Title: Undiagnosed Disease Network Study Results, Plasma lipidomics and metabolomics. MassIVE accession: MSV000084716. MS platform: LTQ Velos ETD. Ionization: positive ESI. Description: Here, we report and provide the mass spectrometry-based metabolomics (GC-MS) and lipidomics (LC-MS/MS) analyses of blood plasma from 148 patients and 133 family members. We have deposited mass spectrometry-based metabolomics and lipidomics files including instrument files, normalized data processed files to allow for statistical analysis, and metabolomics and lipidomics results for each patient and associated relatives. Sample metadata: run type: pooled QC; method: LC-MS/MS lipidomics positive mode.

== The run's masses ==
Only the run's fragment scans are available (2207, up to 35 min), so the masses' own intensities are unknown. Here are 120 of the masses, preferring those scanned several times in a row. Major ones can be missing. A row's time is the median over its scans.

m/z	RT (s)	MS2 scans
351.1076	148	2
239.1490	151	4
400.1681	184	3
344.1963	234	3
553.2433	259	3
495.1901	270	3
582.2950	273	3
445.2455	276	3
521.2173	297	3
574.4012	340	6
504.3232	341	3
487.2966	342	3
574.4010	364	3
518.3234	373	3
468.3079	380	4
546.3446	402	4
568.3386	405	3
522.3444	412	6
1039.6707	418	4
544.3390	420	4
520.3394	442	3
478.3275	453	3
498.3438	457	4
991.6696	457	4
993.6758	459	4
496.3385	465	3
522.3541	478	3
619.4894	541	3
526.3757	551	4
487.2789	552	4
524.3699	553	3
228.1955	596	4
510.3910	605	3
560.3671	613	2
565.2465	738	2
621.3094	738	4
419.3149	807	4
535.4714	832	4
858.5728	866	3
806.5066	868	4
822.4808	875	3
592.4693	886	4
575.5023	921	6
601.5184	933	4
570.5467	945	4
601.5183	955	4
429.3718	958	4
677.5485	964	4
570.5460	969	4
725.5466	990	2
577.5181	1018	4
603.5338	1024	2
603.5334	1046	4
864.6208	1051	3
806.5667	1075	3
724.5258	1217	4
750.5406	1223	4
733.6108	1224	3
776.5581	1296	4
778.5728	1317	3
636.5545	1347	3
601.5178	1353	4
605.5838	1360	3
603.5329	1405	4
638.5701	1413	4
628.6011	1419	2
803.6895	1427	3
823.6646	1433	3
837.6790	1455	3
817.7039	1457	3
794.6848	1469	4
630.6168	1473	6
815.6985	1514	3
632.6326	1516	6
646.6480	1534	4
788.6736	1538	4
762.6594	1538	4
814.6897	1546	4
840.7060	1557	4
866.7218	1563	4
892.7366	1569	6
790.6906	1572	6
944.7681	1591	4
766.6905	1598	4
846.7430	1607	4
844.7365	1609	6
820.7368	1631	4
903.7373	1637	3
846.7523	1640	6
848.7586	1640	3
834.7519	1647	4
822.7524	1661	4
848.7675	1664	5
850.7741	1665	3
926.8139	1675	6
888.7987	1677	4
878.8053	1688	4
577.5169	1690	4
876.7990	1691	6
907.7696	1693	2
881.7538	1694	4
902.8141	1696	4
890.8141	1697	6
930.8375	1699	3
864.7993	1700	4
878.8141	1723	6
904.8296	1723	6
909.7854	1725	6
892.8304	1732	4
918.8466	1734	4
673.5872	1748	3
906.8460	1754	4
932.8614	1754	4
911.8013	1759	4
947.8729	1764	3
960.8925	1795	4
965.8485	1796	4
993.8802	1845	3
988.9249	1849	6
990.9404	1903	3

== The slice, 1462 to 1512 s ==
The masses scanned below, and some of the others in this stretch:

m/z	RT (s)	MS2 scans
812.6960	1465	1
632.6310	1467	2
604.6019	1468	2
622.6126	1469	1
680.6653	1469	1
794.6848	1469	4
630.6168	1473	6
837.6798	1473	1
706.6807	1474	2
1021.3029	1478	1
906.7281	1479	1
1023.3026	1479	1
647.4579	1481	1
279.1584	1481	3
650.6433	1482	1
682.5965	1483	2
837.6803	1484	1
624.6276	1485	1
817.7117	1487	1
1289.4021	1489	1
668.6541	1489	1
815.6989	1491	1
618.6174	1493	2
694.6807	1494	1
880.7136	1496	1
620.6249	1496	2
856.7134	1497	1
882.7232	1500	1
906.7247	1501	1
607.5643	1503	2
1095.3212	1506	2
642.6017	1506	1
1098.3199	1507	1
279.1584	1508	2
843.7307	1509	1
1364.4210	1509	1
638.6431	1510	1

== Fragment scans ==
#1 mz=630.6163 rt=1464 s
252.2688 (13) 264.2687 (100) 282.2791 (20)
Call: Tentatively the lipid Cer 42:2;O2 (C42H81NO3, [M+H-H2O]+).
Peaks: 252.2688: C17H34N+; 264.2687: C18H34N+; 282.2791: C18H36NO+

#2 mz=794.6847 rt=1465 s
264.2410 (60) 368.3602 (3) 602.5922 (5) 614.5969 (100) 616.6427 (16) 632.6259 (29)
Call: Likely formula C48H93NO8 ([M+H-H2O]+, ion C48H92NO7+). Likely class: Sphingolipids. A better scan would help confirm this.
Peaks: 614.5969: C42H78O2+•; 632.6259: C46H80+•

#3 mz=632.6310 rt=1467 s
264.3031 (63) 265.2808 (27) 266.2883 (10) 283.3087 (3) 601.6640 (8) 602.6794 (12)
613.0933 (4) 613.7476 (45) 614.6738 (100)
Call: Likely inorganic or metal-containing ion. A better scan would help confirm this.

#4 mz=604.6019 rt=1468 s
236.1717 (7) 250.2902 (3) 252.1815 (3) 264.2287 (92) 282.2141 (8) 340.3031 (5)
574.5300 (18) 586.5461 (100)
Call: The ion is C40H78NO2+. A better scan would help confirm this. Much of the strong signal is not assigned to this ion.

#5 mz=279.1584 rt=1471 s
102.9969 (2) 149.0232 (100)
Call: Likely formula C16H22O4 ([M+H]+, ion C16H23O4+). Likely class: Benzene and substituted derivatives.
Possible structures for C16H22O4 [M+H]+ (probability): Diisobutyl phthalate, CC(C)COC(=O)c1ccccc1C(=O)OCC(C)C: 0.29; Dibutyl phthalate, CCCCOC(=O)c1ccccc1C(=O)OCCCC: 0.08; Octyl hydrogen phthalate, CCCCCCCCOC(=O)c1ccccc1C(=O)O: 0.06; not listed: 0.57
Peaks: 149.0232: C8H5O3+ loss of C8H18O

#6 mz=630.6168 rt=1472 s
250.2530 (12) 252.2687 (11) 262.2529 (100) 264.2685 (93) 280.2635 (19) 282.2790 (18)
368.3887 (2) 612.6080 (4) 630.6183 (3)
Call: Level 3: Cer 42:2;O2 | C42H81NO3 | [M+H-H2O]+. Sum composition; the individual chains are not resolved.
Peaks: 250.2530: C17H32N+; 252.2687: C17H34N+; 262.2529: C18H32N+; 264.2685: C18H34N+; 280.2635: C18H34NO+; 282.2790: C18H36NO+; 630.6183: precursor

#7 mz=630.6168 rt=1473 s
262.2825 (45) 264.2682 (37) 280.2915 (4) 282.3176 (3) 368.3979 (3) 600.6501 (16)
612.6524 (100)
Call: Cer 18:1;O2/24:1, C42H81NO3, [M+H-H2O]+; ceramide by its class-specific fragments.
Peaks: 264.2682: C18H34N+

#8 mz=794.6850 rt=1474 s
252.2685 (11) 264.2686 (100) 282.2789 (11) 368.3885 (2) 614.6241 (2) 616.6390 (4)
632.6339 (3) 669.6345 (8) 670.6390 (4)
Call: Likely formula C48H93NO8 ([M+H-H2O]+, ion C48H92NO7+). Likely class: Sphingolipids.
Peaks: 252.2685: C17H34N+; 264.2686: C18H34N+; 282.2789: C18H36NO+; 616.6390: C42H82NO+ loss of C6H10O6

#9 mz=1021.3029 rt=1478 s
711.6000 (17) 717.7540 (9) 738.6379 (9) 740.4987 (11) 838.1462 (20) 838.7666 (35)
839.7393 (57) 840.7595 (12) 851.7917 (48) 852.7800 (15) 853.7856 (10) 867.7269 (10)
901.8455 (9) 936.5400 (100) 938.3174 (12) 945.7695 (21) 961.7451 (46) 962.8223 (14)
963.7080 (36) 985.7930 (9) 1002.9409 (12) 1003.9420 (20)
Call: Ion formula probably C47H54N2NaO22+. This ion alone may not settle the call. Much of the strong signal is not assigned to this ion.

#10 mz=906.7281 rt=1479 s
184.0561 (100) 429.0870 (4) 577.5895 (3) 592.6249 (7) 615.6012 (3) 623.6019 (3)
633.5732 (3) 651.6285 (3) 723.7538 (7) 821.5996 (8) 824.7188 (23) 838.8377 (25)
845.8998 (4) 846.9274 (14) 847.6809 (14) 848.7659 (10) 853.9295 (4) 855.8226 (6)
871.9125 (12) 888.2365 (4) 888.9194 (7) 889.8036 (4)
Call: Ion formula probably C54H101NO7P+. A better scan would help confirm this.

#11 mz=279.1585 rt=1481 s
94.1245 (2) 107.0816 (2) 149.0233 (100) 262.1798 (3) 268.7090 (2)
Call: Likely formula C16H22O4 ([M+H]+, ion C16H23O4+). Likely class: Benzene and substituted derivatives.
Possible structures for C16H22O4 [M+H]+ (probability): Diisobutyl phthalate, CC(C)COC(=O)c1ccccc1C(=O)OCC(C)C: 0.29; Dibutyl phthalate, CCCCOC(=O)c1ccccc1C(=O)OCCCC: 0.08; Octyl hydrogen phthalate, CCCCCCCCOC(=O)c1ccccc1C(=O)O: 0.06; MEHP, CCCCC(CC)COC(=O)c1ccccc1C(=O)O: 0.05; not listed: 0.52
Peaks: 149.0233: C8H5O3+ loss of C8H18O

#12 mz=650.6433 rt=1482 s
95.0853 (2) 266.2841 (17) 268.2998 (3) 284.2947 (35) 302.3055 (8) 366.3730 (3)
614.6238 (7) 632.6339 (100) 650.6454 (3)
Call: Tentatively the lipid Cer 42:1;O2 (C42H83NO3, [M+H]+).
Peaks: 266.2841: C18H36N+; 284.2947: C18H38NO+; 302.3055: C18H40NO2+; 614.6238: C42H80NO+ loss of 2 H2O; 632.6339: C42H82NO2+ loss of H2O; 650.6454: precursor

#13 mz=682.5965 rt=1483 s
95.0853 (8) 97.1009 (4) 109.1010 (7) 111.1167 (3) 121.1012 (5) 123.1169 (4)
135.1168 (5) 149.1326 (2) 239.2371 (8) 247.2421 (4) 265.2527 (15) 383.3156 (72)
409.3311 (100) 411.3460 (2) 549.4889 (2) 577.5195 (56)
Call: [M+NH4]+ of TG 38:1, C41H76O6 (rule-based lipid annotation). Sum composition; the individual chains are not resolved.
Peaks: 95.0853: C7H11+; 109.1010: C8H13+; 121.1012: C9H13+; 135.1168: C10H15+; 239.2371: C16H31O+; 247.2421: C18H31+; 265.2527: C18H33O+; 383.3156: C23H43O4+; 409.3311: C25H45O4+; 577.5195: C37H69O4+ loss of C4H11NO2

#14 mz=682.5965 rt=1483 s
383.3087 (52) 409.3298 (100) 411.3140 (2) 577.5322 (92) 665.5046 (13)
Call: Ion formula probably C41H80NO6+.

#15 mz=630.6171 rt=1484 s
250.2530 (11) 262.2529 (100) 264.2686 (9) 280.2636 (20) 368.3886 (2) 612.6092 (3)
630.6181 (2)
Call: The ion is C42H80NO2+. Likely class: Fatty Acyls.
Peaks: 250.2530: C17H32N+; 262.2529: C18H32N+; 264.2686: C18H34N+; 280.2636: C18H34NO+; 630.6181: precursor

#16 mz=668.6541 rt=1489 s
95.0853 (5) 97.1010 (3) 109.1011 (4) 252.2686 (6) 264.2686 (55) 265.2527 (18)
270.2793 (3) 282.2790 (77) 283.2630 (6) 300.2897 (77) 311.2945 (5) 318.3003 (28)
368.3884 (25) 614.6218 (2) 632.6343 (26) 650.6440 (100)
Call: Likely the lipid Cer 42:0;O3 (C42H85NO4, [M+H]+).
Peaks: 95.0853: C7H11+; 252.2686: C17H34N+; 264.2686: C18H34N+; 265.2527: C18H33O+; 282.2790: C18H36NO+; 283.2630: C18H35O2+; 300.2897: C18H38NO2+; 311.2945: C20H39O2+; 318.3003: C18H40NO3+; 368.3884: C24H50NO+; 632.6343: C42H82NO2+ loss of 2 H2O; 650.6440: C42H84NO3+ loss of H2O

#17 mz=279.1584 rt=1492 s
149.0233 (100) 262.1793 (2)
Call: Likely formula C16H22O4 ([M+H]+, ion C16H23O4+). Likely class: Benzene and substituted derivatives.
Possible structures for C16H22O4 [M+H]+ (probability): Dibutyl phthalate, CCCCOC(=O)c1ccccc1C(=O)OCCCC: 0.29; Diisobutyl phthalate, CC(C)COC(=O)c1ccccc1C(=O)OCC(C)C: 0.07; Octyl hydrogen phthalate, CCCCCCCCOC(=O)c1ccccc1C(=O)O: 0.06; not listed: 0.58
Peaks: 149.0233: C8H5O3+ loss of C8H18O

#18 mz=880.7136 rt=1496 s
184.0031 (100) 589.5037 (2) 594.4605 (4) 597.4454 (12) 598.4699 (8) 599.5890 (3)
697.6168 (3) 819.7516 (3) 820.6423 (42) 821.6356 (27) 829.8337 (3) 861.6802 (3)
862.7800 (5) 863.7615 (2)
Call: Likely the lipid PC O-44:4 (C52H98NO7P, [M+H]+). A better scan would help confirm this.

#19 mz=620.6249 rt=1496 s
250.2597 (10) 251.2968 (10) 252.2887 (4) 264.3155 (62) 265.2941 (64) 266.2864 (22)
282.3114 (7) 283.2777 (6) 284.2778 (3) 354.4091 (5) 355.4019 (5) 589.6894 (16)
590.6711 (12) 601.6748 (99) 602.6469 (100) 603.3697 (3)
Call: Likely inorganic or metal-containing ion. A better scan would help confirm this.

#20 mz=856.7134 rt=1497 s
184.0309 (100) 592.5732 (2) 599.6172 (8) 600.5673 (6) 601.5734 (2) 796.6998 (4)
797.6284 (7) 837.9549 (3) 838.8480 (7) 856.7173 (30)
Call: Likely the lipid PC O-42:2 (C50H98NO7P, [M+H]+). A better scan would help confirm this.

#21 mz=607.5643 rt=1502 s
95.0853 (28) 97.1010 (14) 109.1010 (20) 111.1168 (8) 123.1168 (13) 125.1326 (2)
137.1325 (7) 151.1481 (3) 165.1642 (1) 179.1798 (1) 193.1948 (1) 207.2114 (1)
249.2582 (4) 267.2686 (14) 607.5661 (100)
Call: The ion is C39H75O4+. Likely class: Glycerolipids.
Peaks: 95.0853: C7H11+; 97.1010: C7H13+; 109.1010: C8H13+; 111.1168: C8H15+; 123.1168: C9H15+; 125.1326: C9H17+; 137.1325: C10H17+; 151.1481: C11H19+; 249.2582: C18H33+; 267.2686: C18H35O+; 607.5661: precursor

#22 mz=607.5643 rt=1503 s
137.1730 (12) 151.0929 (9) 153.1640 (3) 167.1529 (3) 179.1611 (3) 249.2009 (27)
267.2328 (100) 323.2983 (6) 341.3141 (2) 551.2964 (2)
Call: Ion formula probably C39H75O4+.

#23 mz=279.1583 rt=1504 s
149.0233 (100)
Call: Likely formula C16H22O4 ([M+H]+, ion C16H23O4+). Likely class: Benzene and substituted derivatives.
Possible structures for C16H22O4 [M+H]+ (probability): Dibutyl phthalate, CCCCOC(=O)c1ccccc1C(=O)OCCCC: 0.33; Diisobutyl phthalate, CC(C)COC(=O)c1ccccc1C(=O)OCC(C)C: 0.04; Octyl hydrogen phthalate, CCCCCCCCOC(=O)c1ccccc1C(=O)O: 0.04; not listed: 0.59
Peaks: 149.0233: C8H5O3+ loss of C8H18O

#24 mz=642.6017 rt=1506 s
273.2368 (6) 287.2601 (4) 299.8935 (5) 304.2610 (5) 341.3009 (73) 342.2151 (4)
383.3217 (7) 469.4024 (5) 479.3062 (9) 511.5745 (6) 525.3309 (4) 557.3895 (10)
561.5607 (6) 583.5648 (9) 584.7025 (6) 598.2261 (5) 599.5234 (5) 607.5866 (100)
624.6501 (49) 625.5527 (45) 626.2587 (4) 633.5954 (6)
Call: The ion is C39H80NO5+.

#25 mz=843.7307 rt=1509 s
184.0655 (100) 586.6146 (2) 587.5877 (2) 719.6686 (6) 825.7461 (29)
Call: Tentatively the lipid SM 44:1;O2 (C49H99N2O6P, [M+H]+). A better scan would help confirm this.
Peaks: 719.6686: C43H92O5P+ loss of C6H8N2O

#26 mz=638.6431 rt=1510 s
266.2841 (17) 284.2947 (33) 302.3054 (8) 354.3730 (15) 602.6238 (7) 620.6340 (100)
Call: Likely the lipid Cer 41:0;O2 (C41H83NO3, [M+H]+).
Peaks: 266.2841: C18H36N+; 284.2947: C18H38NO+; 302.3054: C18H40NO2+; 354.3730: C23H48NO+; 602.6238: C41H80NO+ loss of 2 H2O; 620.6340: C41H82NO2+ loss of H2O

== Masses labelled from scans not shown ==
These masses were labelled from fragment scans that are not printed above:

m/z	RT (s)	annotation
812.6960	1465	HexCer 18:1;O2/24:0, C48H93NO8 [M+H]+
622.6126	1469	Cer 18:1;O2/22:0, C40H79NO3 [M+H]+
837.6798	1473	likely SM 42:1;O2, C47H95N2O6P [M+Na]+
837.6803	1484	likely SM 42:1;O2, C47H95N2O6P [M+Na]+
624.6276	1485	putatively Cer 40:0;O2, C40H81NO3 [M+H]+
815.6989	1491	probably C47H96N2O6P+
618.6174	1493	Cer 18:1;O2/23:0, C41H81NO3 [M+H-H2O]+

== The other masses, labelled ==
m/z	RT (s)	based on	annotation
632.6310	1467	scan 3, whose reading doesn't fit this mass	unknown
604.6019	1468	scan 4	probably C40H78NO2+ (the spectrum may be mixed)
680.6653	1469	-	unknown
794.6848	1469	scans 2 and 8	probably C48H93NO8 [M+H-H2O]+
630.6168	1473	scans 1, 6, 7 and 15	Cer 42:2;O2, C42H81NO3 [M+H-H2O]+
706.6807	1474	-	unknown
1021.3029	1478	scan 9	tentatively C47H54N2NaO22+ (the spectrum may be mixed)
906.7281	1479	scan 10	tentatively C54H101NO7P+
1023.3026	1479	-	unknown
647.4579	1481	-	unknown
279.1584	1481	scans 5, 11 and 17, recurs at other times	probably C16H22O4 [M+H]+ (perhaps background, or a peak's tail)
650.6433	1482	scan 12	tentatively Cer 42:1;O2, C42H83NO3 [M+H]+
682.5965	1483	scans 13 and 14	TG 38:1, C41H76O6 [M+NH4]+
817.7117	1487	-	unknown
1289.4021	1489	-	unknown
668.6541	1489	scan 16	likely Cer 42:0;O3, C42H85NO4 [M+H]+
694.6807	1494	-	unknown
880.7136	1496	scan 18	likely PC O-44:4, C52H98NO7P [M+H]+
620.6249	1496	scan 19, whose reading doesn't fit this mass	unknown
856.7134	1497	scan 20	likely PC O-42:2, C50H98NO7P [M+H]+
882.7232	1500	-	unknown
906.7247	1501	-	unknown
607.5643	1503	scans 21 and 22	C39H75O4+
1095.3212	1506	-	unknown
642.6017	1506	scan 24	probably C39H80NO5+
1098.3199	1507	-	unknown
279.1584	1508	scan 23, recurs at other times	probably C16H22O4 [M+H]+ (perhaps background, or a peak's tail)
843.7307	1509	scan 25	tentatively SM 44:1;O2, C49H99N2O6P [M+H]+
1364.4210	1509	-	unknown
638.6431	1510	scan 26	likely Cer 41:0;O2, C41H83NO3 [M+H]+